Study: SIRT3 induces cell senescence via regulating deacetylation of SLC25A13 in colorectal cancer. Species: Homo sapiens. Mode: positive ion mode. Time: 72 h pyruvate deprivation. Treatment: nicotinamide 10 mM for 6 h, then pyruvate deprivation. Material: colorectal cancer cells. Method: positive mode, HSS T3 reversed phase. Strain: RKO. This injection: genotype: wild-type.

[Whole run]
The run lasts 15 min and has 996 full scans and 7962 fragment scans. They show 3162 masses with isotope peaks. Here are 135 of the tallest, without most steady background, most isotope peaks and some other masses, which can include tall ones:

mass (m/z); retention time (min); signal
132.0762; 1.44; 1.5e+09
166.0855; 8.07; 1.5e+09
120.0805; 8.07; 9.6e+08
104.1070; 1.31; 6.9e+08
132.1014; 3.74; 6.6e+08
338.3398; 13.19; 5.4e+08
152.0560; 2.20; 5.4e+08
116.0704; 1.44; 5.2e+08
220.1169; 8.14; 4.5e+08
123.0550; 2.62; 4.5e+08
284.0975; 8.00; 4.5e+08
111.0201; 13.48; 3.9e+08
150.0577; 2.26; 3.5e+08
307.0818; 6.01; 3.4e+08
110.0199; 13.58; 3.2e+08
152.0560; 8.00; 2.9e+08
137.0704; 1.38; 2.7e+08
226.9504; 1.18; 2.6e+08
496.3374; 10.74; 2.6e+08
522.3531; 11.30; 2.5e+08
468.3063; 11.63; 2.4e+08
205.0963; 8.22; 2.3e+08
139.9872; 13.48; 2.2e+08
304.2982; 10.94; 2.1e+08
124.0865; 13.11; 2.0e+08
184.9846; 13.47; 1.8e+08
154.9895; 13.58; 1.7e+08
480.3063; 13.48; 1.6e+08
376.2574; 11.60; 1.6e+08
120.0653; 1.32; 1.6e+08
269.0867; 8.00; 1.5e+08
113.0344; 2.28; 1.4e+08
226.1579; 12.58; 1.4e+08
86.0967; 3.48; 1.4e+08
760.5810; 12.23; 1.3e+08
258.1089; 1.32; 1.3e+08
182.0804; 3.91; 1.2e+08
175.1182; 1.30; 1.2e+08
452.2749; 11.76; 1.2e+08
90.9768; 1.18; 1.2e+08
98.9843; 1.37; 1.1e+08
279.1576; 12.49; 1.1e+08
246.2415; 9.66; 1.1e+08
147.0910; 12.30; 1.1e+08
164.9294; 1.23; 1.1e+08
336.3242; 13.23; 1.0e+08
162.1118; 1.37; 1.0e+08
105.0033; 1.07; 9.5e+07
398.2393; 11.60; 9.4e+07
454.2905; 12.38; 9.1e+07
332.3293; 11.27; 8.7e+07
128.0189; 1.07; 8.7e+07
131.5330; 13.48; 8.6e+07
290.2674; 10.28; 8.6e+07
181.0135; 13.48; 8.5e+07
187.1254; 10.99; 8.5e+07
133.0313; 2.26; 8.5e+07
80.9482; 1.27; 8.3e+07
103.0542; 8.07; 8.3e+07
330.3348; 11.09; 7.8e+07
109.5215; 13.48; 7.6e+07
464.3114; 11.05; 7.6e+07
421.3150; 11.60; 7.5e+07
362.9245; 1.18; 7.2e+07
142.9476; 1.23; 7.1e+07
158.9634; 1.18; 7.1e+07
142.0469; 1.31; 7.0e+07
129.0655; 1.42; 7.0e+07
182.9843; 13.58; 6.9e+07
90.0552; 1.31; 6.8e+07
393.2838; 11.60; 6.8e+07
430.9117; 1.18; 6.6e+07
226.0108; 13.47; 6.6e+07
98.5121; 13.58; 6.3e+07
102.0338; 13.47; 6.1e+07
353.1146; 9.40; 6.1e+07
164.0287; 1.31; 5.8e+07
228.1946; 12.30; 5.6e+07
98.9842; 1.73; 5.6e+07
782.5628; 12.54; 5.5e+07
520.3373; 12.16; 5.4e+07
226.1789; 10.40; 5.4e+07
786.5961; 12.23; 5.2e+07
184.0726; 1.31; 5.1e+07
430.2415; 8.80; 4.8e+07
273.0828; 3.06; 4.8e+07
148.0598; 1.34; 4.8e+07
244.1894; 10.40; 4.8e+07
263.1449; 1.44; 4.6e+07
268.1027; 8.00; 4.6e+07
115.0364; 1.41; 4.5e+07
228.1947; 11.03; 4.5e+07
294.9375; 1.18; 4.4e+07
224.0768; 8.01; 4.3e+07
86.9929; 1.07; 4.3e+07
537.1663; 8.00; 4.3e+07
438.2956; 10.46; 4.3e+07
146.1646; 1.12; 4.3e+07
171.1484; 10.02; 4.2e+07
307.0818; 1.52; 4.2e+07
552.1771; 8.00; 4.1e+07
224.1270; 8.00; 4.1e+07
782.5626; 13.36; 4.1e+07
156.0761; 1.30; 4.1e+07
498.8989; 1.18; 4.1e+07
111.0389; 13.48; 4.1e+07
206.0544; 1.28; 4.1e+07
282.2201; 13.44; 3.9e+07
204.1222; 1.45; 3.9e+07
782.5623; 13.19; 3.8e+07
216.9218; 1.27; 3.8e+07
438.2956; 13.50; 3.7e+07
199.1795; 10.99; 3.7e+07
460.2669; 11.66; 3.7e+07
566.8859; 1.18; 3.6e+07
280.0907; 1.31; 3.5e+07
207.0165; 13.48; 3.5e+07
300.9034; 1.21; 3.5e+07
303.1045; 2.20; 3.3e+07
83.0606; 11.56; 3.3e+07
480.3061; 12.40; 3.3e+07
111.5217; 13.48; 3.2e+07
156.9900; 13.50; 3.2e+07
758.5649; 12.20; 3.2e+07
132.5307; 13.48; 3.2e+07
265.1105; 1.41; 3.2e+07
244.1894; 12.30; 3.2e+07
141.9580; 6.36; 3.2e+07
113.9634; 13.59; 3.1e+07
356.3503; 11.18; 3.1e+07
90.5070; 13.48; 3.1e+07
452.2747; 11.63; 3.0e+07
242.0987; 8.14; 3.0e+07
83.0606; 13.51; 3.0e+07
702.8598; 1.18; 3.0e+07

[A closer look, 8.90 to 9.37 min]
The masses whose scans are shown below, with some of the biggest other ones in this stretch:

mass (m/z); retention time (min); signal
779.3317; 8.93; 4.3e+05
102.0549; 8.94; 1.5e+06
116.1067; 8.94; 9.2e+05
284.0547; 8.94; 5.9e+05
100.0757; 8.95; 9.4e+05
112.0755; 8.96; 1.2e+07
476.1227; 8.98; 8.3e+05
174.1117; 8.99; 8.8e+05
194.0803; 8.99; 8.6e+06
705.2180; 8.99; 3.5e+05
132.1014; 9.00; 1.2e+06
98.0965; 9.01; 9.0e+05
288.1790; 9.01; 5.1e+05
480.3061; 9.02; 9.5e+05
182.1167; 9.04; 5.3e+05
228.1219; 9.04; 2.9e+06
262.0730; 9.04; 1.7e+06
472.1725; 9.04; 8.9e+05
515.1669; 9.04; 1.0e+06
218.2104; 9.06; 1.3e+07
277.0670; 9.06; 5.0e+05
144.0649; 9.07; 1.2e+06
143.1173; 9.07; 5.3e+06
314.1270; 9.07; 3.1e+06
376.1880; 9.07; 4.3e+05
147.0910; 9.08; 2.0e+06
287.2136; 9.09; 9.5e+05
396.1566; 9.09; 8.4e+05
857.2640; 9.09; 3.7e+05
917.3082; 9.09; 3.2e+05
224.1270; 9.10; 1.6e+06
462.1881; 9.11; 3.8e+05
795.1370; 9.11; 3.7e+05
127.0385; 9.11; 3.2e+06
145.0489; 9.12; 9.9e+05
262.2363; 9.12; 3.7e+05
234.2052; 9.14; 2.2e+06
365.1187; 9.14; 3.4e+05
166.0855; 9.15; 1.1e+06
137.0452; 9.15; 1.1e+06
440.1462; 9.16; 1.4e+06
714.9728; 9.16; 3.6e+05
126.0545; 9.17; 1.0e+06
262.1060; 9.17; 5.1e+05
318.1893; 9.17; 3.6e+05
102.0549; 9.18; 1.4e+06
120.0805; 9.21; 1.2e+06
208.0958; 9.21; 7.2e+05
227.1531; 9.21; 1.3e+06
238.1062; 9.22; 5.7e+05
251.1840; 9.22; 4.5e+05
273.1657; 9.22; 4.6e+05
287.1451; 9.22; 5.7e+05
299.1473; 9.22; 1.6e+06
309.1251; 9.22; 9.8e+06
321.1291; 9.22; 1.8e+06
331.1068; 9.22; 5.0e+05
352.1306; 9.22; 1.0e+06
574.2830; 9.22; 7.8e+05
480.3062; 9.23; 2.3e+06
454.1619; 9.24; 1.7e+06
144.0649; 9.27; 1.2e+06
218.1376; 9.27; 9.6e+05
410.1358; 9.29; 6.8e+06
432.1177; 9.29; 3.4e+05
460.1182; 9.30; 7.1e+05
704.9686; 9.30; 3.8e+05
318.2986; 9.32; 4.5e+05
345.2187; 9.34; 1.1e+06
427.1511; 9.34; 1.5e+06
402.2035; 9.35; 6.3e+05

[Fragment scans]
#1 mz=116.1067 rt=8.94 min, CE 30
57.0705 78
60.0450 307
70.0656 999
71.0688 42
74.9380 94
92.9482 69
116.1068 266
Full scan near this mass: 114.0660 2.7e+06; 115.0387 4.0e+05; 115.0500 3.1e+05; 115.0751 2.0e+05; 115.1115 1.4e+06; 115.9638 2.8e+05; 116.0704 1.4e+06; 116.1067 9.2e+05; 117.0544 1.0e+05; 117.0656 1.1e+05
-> Ion formula C6H14NO+; adduct and structure open. Estimated probability 0.99.
Peak assignments: 57.0705 C4H9+; 60.0450 C2H6NO+; 70.0656 C4H8N+; 116.1068 C6H14NO+ (precursor)

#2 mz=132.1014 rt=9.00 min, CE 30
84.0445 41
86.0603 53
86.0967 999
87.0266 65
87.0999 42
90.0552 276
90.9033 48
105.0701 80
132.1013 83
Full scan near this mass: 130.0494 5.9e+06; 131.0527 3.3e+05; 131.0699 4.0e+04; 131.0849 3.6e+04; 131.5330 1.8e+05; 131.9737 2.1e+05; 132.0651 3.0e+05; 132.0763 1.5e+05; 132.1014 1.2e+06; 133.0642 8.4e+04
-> Ion C6H14NO2+, likely [M+H]+ of C6H13NO2; structure open. Estimated probability 0.98. Likely class: Carboxylic acids and derivatives.
Peak assignments: 84.0445 C4H6NO+; 86.0603 C4H8NO+; 86.0967 C5H12N+; 90.0552 C3H8NO2+; 132.1013 C6H14NO2+ (precursor)
Chance of each structure for C6H13NO2 [M+H]+: Leucine, CC(C)CC(N)C(=O)O, p=0.32; Isoleucine, CCC(C)C(N)C(=O)O, p=0.05; not listed, p=0.63

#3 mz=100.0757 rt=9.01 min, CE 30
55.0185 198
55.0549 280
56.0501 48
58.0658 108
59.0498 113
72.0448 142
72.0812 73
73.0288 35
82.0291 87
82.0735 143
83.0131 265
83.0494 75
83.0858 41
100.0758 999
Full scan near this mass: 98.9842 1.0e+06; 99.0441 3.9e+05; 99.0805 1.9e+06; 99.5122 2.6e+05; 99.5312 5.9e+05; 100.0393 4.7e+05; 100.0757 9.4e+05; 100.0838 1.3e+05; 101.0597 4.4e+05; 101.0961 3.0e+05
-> Ion formula C5H10NO+; adduct and structure open. Estimated probability 0.90.
Peak assignments: 55.0185 C3H3O+; 55.0549 C4H7+; 56.0501 C3H6N+; 58.0658 C3H8N+; 59.0498 C3H7O+; 72.0448 C3H6NO+; 72.0812 C4H10N+; 83.0494 C5H7O+; 100.0758 C5H10NO+ (precursor)

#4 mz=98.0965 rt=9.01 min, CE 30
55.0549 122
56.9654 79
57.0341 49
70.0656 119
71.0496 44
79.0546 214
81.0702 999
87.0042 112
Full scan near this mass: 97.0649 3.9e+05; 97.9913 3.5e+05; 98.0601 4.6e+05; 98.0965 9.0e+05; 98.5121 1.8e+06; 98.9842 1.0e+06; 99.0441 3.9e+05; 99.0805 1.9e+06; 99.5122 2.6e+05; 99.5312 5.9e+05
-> Losses from the precursor: NH3 to 81.0702. Low-mass fragments fit 81.0702 C6H9+, 70.0656 C4H8N+. No formula scored well. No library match. The spectrum may be mixed.

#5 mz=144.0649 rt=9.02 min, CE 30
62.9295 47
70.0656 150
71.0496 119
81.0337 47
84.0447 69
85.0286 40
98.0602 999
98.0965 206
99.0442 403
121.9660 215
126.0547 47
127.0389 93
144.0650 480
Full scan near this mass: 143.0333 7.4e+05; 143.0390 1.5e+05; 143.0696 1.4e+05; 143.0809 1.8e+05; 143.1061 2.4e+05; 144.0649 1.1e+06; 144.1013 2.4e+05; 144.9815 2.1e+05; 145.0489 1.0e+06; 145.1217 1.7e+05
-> Ion formula C6H10NO3+; adduct and structure open. Estimated probability 1.00.
Peak assignments: 70.0656 C4H8N+; 71.0496 C4H7O+; 81.0337 C5H5O+; 84.0447 C4H6NO+; 85.0286 C4H5O2+; 98.0602 C5H8NO+; 99.0442 C5H7O2+; 126.0547 C6H8NO2+; 127.0389 C6H7O3+; 144.0650 C6H10NO3+ (precursor)

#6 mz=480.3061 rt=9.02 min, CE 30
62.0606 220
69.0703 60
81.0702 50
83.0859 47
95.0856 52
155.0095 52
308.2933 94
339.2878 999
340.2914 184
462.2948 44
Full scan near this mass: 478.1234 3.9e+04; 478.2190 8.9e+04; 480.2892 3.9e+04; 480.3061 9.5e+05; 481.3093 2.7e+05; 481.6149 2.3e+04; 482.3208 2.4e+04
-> [M+H]+ of LPE 18:1, C23H46NO7P (rule-based lipid annotation). The chain is known only by its carbons and double bonds.
Peak assignments: 62.0606 C2H8NO+; 69.0703 C5H9+; 81.0702 C6H9+; 83.0859 C6H11+; 95.0856 C7H11+; 155.0095 C3H8O5P+; 308.2933 C20H38NO+; 339.2878 C21H39O3+

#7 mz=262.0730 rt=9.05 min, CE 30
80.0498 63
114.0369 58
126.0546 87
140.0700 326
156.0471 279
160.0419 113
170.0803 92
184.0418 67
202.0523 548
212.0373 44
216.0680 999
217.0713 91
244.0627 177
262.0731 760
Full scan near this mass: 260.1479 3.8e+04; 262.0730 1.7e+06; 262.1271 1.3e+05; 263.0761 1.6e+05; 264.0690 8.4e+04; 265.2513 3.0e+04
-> Ion C10H16NO5S+, likely [M+H]+ of C10H15NO5S; structure open. Estimated probability 0.71.
Peak assignments: 80.0498 C5H6N+; 114.0369 C5H8NS+; 126.0546 C6H8NO2+; 140.0700 C7H10NO2+; 156.0471 C7H10NOS+; 160.0419 C6H10NO2S+; 170.0803 C8H12NO3+; 184.0418 C8H10NO2S+; 202.0523 C8H12NO3S+; 212.0373 C9H10NO3S+; 216.0680 C9H14NO3S+; 244.0627 C10H14NO4S+; 262.0731 C10H16NO5S+ (precursor)

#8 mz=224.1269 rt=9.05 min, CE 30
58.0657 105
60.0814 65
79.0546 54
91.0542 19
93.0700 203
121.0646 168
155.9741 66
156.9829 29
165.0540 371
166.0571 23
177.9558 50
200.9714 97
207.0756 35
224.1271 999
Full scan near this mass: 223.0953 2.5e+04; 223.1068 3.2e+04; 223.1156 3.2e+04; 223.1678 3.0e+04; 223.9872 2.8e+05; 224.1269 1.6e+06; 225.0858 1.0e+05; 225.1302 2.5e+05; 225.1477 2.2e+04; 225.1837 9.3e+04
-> Ion formula C12H18NO3+; adduct and structure open. Estimated probability 1.00.
Peak assignments: 58.0657 C3H8N+; 60.0814 C3H10N+; 79.0546 C6H7+; 91.0542 C7H7+; 93.0700 C7H9+; 121.0646 C8H9O+; 165.0540 C9H9O3+; 224.1271 C12H18NO3+ (precursor)

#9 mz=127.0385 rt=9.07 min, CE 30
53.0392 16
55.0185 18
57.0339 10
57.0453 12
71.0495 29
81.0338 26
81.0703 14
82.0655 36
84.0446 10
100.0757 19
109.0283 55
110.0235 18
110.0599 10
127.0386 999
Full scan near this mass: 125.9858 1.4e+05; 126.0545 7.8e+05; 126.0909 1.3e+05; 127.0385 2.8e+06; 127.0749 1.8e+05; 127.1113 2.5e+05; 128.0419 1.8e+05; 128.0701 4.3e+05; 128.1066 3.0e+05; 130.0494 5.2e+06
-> Ion formula C6H7O3+; adduct and structure open. Estimated probability 1.00.
Peak assignments: 53.0392 C4H5+; 55.0185 C3H3O+; 57.0339 C3H5O+; 71.0495 C4H7O+; 81.0338 C5H5O+; 109.0283 C6H5O2+; 127.0386 C6H7O3+ (precursor)

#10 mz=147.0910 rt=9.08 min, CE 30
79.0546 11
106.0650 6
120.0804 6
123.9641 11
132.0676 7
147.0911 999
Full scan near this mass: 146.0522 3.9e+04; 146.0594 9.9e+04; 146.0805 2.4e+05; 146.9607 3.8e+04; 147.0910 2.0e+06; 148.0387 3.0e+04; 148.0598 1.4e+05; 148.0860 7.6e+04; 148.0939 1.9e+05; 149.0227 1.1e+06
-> Ion formula C9H11N2+; adduct and structure open. Estimated probability 0.98.
Peak assignments: 79.0546 C6H7+; 106.0650 C7H8N+; 120.0804 C8H10N+; 132.0676 C8H8N2+•; 147.0911 C9H11N2+ (precursor)

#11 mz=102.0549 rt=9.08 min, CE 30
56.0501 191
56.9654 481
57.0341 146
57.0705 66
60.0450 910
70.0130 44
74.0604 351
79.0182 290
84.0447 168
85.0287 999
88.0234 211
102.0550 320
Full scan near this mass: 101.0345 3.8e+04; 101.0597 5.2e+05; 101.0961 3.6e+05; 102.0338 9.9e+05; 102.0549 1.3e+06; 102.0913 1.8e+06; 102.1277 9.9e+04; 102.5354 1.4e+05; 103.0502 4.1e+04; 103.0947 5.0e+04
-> Ion formula C4H8NO2+; adduct and structure open. Estimated probability 0.99.
Peak assignments: 56.0501 C3H6N+; 57.0341 C3H5O+; 60.0450 C2H6NO+; 74.0604 C3H8NO+; 84.0447 C4H6NO+; 85.0287 C4H5O2+; 102.0550 C4H8NO2+ (precursor)

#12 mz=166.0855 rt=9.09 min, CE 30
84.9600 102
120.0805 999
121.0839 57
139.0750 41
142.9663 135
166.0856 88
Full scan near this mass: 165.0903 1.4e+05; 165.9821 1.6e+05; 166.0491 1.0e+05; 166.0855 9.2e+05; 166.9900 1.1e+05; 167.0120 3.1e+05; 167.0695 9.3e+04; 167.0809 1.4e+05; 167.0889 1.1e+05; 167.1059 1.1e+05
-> Ion formula C9H12NO2+; adduct and structure open. Estimated probability 1.00. Likely class: Carboxylic acids and derivatives.
Peak assignments: 120.0805 C8H10N+; 139.0750 C8H11O2+; 166.0856 C9H12NO2+ (precursor)

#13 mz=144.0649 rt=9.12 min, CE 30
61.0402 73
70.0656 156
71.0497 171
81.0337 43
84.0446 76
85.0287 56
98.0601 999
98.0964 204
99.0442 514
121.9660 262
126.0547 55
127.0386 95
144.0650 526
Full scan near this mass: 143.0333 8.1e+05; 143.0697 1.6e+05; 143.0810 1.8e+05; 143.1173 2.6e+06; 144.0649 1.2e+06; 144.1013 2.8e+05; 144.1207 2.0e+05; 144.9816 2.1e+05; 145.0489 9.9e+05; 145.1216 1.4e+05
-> Ion formula C6H10NO3+; adduct and structure open. Estimated probability 1.00.
Peak assignments: 70.0656 C4H8N+; 71.0497 C4H7O+; 81.0337 C5H5O+; 84.0446 C4H6NO+; 85.0287 C4H5O2+; 98.0601 C5H8NO+; 99.0442 C5H7O2+; 126.0547 C6H8NO2+; 127.0386 C6H7O3+; 144.0650 C6H10NO3+ (precursor)

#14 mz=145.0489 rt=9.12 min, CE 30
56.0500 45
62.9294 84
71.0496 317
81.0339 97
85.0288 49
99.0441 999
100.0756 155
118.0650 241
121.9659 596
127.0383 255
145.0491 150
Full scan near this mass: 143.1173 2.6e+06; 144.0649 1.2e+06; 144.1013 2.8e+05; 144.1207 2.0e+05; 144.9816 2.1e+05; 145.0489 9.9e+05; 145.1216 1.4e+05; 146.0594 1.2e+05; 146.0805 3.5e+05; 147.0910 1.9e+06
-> Ion formula C6H9O4+; adduct and structure open. Estimated probability 1.00.
Peak assignments: 71.0496 C4H7O+; 81.0339 C5H5O+; 85.0288 C4H5O2+; 99.0441 C5H7O2+; 127.0383 C6H7O3+; 145.0491 C6H9O4+ (precursor)

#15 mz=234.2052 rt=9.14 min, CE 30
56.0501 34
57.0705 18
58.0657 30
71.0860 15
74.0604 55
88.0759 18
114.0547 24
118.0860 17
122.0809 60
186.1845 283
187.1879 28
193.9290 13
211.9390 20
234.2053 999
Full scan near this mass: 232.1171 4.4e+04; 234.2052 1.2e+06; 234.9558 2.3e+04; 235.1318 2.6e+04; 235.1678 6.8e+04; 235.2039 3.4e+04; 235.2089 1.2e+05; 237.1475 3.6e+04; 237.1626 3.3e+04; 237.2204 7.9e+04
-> Ion formula C12H28NO3+; adduct and structure open. Estimated probability 0.99. Likely class: Organonitrogen compounds.
Peak assignments: 56.0501 C3H6N+; 57.0705 C4H9+; 58.0657 C3H8N+; 71.0860 C5H11+; 74.0604 C3H8NO+; 88.0759 C4H10NO+; 118.0860 C5H12NO2+; 122.0809 C4H12NO3+; 186.1845 C11H24NO+; 234.2053 C12H28NO3+ (precursor)

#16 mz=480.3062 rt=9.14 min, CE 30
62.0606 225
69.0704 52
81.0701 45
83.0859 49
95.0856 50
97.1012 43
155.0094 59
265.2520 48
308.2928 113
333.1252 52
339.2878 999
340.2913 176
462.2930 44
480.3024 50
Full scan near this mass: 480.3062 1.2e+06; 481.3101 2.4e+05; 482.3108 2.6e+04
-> lysophosphatidylethanolamine; LPE 18:1; C23H46NO7P; [M+H]+.
Peak assignments: 62.0606 C2H8NO+; 69.0704 C5H9+; 81.0701 C6H9+; 83.0859 C6H11+; 95.0856 C7H11+; 97.1012 C7H13+; 155.0094 C3H8O5P+; 265.2520 C18H33O+; 339.2878 C21H39O3+; 480.3024 C23H47NO7P+ (precursor)

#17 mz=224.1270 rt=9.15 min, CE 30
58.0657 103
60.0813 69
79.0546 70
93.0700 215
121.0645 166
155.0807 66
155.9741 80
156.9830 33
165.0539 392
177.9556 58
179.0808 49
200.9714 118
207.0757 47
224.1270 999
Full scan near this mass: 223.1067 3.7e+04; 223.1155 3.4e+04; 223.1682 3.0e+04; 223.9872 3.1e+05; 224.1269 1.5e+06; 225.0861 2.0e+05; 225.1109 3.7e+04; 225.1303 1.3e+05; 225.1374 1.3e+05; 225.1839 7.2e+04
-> Ion formula C12H18NO3+; adduct and structure open. Estimated probability 1.00.
Peak assignments: 58.0657 C3H8N+; 60.0813 C3H10N+; 79.0546 C6H7+; 93.0700 C7H9+; 121.0645 C8H9O+; 165.0539 C9H9O3+; 224.1270 C12H18NO3+ (precursor)

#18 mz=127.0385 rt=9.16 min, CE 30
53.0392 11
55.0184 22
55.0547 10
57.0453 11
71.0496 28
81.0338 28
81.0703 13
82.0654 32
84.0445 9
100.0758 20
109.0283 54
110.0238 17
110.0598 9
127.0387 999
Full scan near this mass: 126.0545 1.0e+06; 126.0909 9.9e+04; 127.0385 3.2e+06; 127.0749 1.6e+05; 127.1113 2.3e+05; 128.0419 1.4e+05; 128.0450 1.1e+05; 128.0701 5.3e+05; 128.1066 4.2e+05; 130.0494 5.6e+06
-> Ion formula C6H7O3+; adduct and structure open. Estimated probability 1.00.
Peak assignments: 53.0392 C4H5+; 55.0184 C3H3O+; 55.0547 C4H7+; 71.0496 C4H7O+; 81.0338 C5H5O+; 109.0283 C6H5O2+; 127.0387 C6H7O3+ (precursor)

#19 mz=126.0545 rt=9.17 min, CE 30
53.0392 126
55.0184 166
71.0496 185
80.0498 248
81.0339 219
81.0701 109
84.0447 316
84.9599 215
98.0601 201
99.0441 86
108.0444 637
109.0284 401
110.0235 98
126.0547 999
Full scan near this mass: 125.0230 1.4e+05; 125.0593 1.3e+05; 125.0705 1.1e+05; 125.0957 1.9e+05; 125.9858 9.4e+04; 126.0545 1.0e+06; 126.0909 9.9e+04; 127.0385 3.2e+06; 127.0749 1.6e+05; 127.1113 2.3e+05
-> Ion formula C6H8NO2+; adduct and structure open. Estimated probability 0.99.
Peak assignments: 53.0392 C4H5+; 55.0184 C3H3O+; 71.0496 C4H7O+; 80.0498 C5H6N+; 81.0339 C5H5O+; 84.0447 C4H6NO+; 98.0601 C5H8NO+; 99.0441 C5H7O2+; 108.0444 C6H6NO+; 109.0284 C6H5O2+; 110.0235 C5H4NO2+; 126.0547 C6H8NO2+ (precursor)

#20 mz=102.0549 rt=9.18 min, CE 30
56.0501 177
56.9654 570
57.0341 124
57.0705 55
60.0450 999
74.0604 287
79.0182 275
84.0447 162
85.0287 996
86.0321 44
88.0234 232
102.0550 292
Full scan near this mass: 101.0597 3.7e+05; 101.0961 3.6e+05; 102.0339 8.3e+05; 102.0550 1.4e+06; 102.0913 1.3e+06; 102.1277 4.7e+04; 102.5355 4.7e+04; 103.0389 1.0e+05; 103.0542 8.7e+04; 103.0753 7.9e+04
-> Ion formula C4H8NO2+; adduct and structure open. Estimated probability 0.99.
Peak assignments: 56.0501 C3H6N+; 57.0341 C3H5O+; 60.0450 C2H6NO+; 74.0604 C3H8NO+; 84.0447 C4H6NO+; 85.0287 C4H5O2+; 102.0550 C4H8NO2+ (precursor)

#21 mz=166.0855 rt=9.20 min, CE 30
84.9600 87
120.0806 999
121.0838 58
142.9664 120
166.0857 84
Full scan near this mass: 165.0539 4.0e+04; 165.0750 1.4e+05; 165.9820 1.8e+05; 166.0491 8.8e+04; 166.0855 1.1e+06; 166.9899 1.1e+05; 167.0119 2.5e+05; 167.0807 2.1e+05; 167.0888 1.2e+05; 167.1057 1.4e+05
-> Ion formula C9H12NO2+; adduct and structure open. Estimated probability 1.00. Likely class: Carboxylic acids and derivatives.
Peak assignments: 120.0806 C8H10N+; 166.0857 C9H12NO2+ (precursor)

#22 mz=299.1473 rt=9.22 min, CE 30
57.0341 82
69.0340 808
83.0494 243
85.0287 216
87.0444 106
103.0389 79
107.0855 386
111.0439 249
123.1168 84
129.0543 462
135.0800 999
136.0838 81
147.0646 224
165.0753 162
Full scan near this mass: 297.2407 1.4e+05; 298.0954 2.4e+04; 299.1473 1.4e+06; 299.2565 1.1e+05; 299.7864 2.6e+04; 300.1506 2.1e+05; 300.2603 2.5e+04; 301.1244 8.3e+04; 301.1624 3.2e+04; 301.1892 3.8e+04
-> Ion C15H23O6+, likely [M+H]+ of C15H22O6; structure open. Estimated probability 0.98.
Peak assignments: 57.0341 C3H5O+; 69.0340 C4H5O+; 83.0494 C5H7O+; 85.0287 C4H5O2+; 87.0444 C4H7O2+; 103.0389 C4H7O3+; 107.0855 C8H11+; 111.0439 C6H7O2+; 123.1168 C9H15+; 129.0543 C6H9O3+; 135.0800 C9H11O+; 147.0646 C6H11O4+; 165.0753 C6H13O5+
Chance of each structure for C15H22O6 [M+H]+: Cc1ccc(C2OCC(O)C(C(O)C(O)CO)O2)cc1C, p=0.14; Cc1ccc(C2OC(CO)C(O)C(C(O)CO)O2)cc1C, p=0.11; Cc1ccc(C2OCC(O)C(C(O)C(O)CO)O2)c(C)c1, p=0.05; not listed, p=0.70

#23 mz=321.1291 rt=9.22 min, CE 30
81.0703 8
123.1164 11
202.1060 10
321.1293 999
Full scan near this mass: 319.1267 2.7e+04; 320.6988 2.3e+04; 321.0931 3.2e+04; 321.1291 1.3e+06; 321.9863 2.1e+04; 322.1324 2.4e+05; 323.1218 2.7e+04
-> Comes out with scan 22, and the two masses fit one molecule, C15H22O6, as [M+H]+ there and [M+Na]+ here. So this ion is probably C15H22NaO6+.
Peak assignments: 81.0703 C6H9+; 123.1164 C9H15+; 321.1293 C15H22NaO6+ (precursor)

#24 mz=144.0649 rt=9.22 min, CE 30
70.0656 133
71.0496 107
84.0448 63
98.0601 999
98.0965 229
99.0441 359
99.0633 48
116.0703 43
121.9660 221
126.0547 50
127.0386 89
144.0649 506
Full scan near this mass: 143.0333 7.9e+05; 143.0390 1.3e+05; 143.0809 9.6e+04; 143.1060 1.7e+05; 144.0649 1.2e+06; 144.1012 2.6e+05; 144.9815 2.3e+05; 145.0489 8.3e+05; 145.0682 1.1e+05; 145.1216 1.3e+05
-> Ion formula C6H10NO3+; adduct and structure open. Estimated probability 1.00.
Peak assignments: 70.0656 C4H8N+; 71.0496 C4H7O+; 84.0448 C4H6NO+; 98.0601 C5H8NO+; 99.0441 C5H7O2+; 116.0703 C5H10NO2+; 126.0547 C6H8NO2+; 127.0386 C6H7O3+; 144.0649 C6H10NO3+ (precursor)

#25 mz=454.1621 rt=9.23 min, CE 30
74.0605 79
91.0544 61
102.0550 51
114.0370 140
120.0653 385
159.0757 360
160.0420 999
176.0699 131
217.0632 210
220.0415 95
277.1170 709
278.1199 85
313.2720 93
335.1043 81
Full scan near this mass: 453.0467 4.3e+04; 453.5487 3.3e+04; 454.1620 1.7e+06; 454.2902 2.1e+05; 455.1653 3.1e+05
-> Tentative composition C20H28N3O7S+. Another ion of the same compound would help confirm this. Estimated probability 0.81.
Peak assignments: 74.0605 C3H8NO+; 91.0544 C7H7+; 102.0550 C4H8NO2+; 114.0370 C5H8NS+; 120.0653 C4H10NO3+; 159.0757 C6H11N2O3+; 160.0420 C6H10NO2S+; 176.0699 C10H10NO2+; 220.0415 C11H10NO2S+; 277.1170 C14H17N2O4+

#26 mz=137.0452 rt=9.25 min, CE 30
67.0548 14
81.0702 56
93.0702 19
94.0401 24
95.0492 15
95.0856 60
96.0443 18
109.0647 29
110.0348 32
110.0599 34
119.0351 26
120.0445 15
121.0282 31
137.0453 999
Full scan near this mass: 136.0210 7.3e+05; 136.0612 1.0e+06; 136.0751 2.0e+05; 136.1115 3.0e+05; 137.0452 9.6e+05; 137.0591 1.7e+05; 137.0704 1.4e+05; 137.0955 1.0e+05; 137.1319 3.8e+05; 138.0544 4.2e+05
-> Ion formula C5H5N4O+; adduct and structure open.

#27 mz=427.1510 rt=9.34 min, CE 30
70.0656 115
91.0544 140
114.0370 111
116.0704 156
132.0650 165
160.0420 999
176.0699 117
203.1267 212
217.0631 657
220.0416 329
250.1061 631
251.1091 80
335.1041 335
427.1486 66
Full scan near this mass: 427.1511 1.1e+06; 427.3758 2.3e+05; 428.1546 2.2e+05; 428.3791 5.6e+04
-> Low-mass fragments fit 132.0650 C5H10NO3+, 116.0704 C5H10NO2+, 91.0544 C7H7+, 70.0656 C4H8N+. No formula scored well. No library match.

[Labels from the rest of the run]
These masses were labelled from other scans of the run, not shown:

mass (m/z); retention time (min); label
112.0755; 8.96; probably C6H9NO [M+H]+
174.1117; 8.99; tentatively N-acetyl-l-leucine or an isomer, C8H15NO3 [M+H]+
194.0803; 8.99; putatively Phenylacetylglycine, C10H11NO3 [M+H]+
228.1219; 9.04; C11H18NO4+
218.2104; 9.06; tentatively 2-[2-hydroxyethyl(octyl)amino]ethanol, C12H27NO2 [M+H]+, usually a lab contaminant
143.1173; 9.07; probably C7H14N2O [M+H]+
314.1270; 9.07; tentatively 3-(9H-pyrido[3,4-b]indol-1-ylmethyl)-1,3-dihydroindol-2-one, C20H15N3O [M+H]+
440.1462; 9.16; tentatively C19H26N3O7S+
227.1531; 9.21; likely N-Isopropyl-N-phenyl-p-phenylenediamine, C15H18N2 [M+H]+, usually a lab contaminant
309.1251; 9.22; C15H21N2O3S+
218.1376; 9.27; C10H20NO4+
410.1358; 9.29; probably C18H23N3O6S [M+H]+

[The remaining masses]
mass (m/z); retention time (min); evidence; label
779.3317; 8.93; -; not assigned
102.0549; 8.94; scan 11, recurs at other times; C4H8NO2+ (perhaps background, or a peak's tail)
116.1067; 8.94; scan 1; C6H14NO+
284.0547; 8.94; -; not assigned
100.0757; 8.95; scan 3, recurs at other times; C5H10NO+ (perhaps background, or a peak's tail)
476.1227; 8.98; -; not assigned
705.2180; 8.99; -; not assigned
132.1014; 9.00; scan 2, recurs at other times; probably C6H13NO2 [M+H]+ (perhaps background, or a peak's tail)
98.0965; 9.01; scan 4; not assigned
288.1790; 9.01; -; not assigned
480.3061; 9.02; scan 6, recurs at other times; LPE 18:1, C23H46NO7P [M+H]+ (perhaps background, or a peak's tail)
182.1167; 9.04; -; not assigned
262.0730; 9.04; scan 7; probably C10H15NO5S [M+H]+
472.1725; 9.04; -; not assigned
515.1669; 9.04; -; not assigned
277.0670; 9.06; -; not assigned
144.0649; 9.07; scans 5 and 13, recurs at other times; C6H10NO3+ (perhaps background, or a peak's tail)
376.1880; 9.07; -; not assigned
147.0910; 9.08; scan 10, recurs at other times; C9H11N2+ (perhaps background, or a peak's tail)
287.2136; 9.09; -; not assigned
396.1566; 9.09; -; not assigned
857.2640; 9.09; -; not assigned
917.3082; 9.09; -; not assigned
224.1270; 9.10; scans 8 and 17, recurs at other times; C12H18NO3+ (perhaps background, or a peak's tail)
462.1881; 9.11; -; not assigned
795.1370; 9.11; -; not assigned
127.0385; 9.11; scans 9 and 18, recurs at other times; C6H7O3+ (perhaps background, or a peak's tail)
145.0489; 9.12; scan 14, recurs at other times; C6H9O4+ (perhaps background, or a peak's tail)
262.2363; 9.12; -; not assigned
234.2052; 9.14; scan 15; C12H28NO3+
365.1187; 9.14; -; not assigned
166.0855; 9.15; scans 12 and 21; C9H12NO2+
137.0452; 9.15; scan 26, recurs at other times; probably C5H5N4O+ (perhaps background, or a peak's tail)
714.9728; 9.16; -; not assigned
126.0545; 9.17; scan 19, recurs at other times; C6H8NO2+ (perhaps background, or a peak's tail)
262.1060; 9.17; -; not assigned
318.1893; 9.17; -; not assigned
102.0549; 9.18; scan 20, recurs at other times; C4H8NO2+ (perhaps background, or a peak's tail)
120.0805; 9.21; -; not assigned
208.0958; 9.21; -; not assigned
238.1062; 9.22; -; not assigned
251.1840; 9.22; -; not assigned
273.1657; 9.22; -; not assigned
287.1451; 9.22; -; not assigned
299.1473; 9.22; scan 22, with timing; probably [M+H]+ of the molecule that gives 321.1291 (C15H22O6)
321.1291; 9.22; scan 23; probably C15H22O6 [M+Na]+
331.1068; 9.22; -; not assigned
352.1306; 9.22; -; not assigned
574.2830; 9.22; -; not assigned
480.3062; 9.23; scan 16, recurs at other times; LPE 18:1, C23H46NO7P [M+H]+ (perhaps background, or a peak's tail)
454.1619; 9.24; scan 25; tentatively C20H28N3O7S+
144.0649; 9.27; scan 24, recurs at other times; C6H10NO3+ (perhaps background, or a peak's tail)
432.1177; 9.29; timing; probably [M+Na]+ of the molecule that gives 410.1358 (C18H23N3O6S)
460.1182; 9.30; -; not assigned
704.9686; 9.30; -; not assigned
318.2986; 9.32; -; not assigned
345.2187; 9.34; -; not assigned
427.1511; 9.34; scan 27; not assigned
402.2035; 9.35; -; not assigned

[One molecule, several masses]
- At 9.22 min, 2 masses probably come from one molecule, C15H22O6: 321.1291 [M+Na]+ and 299.1473 [M+H]+.
- At 9.29 min, 2 masses probably come from one molecule, C18H23N3O6S: 410.1358 [M+H]+ and 432.1177 [M+Na]+.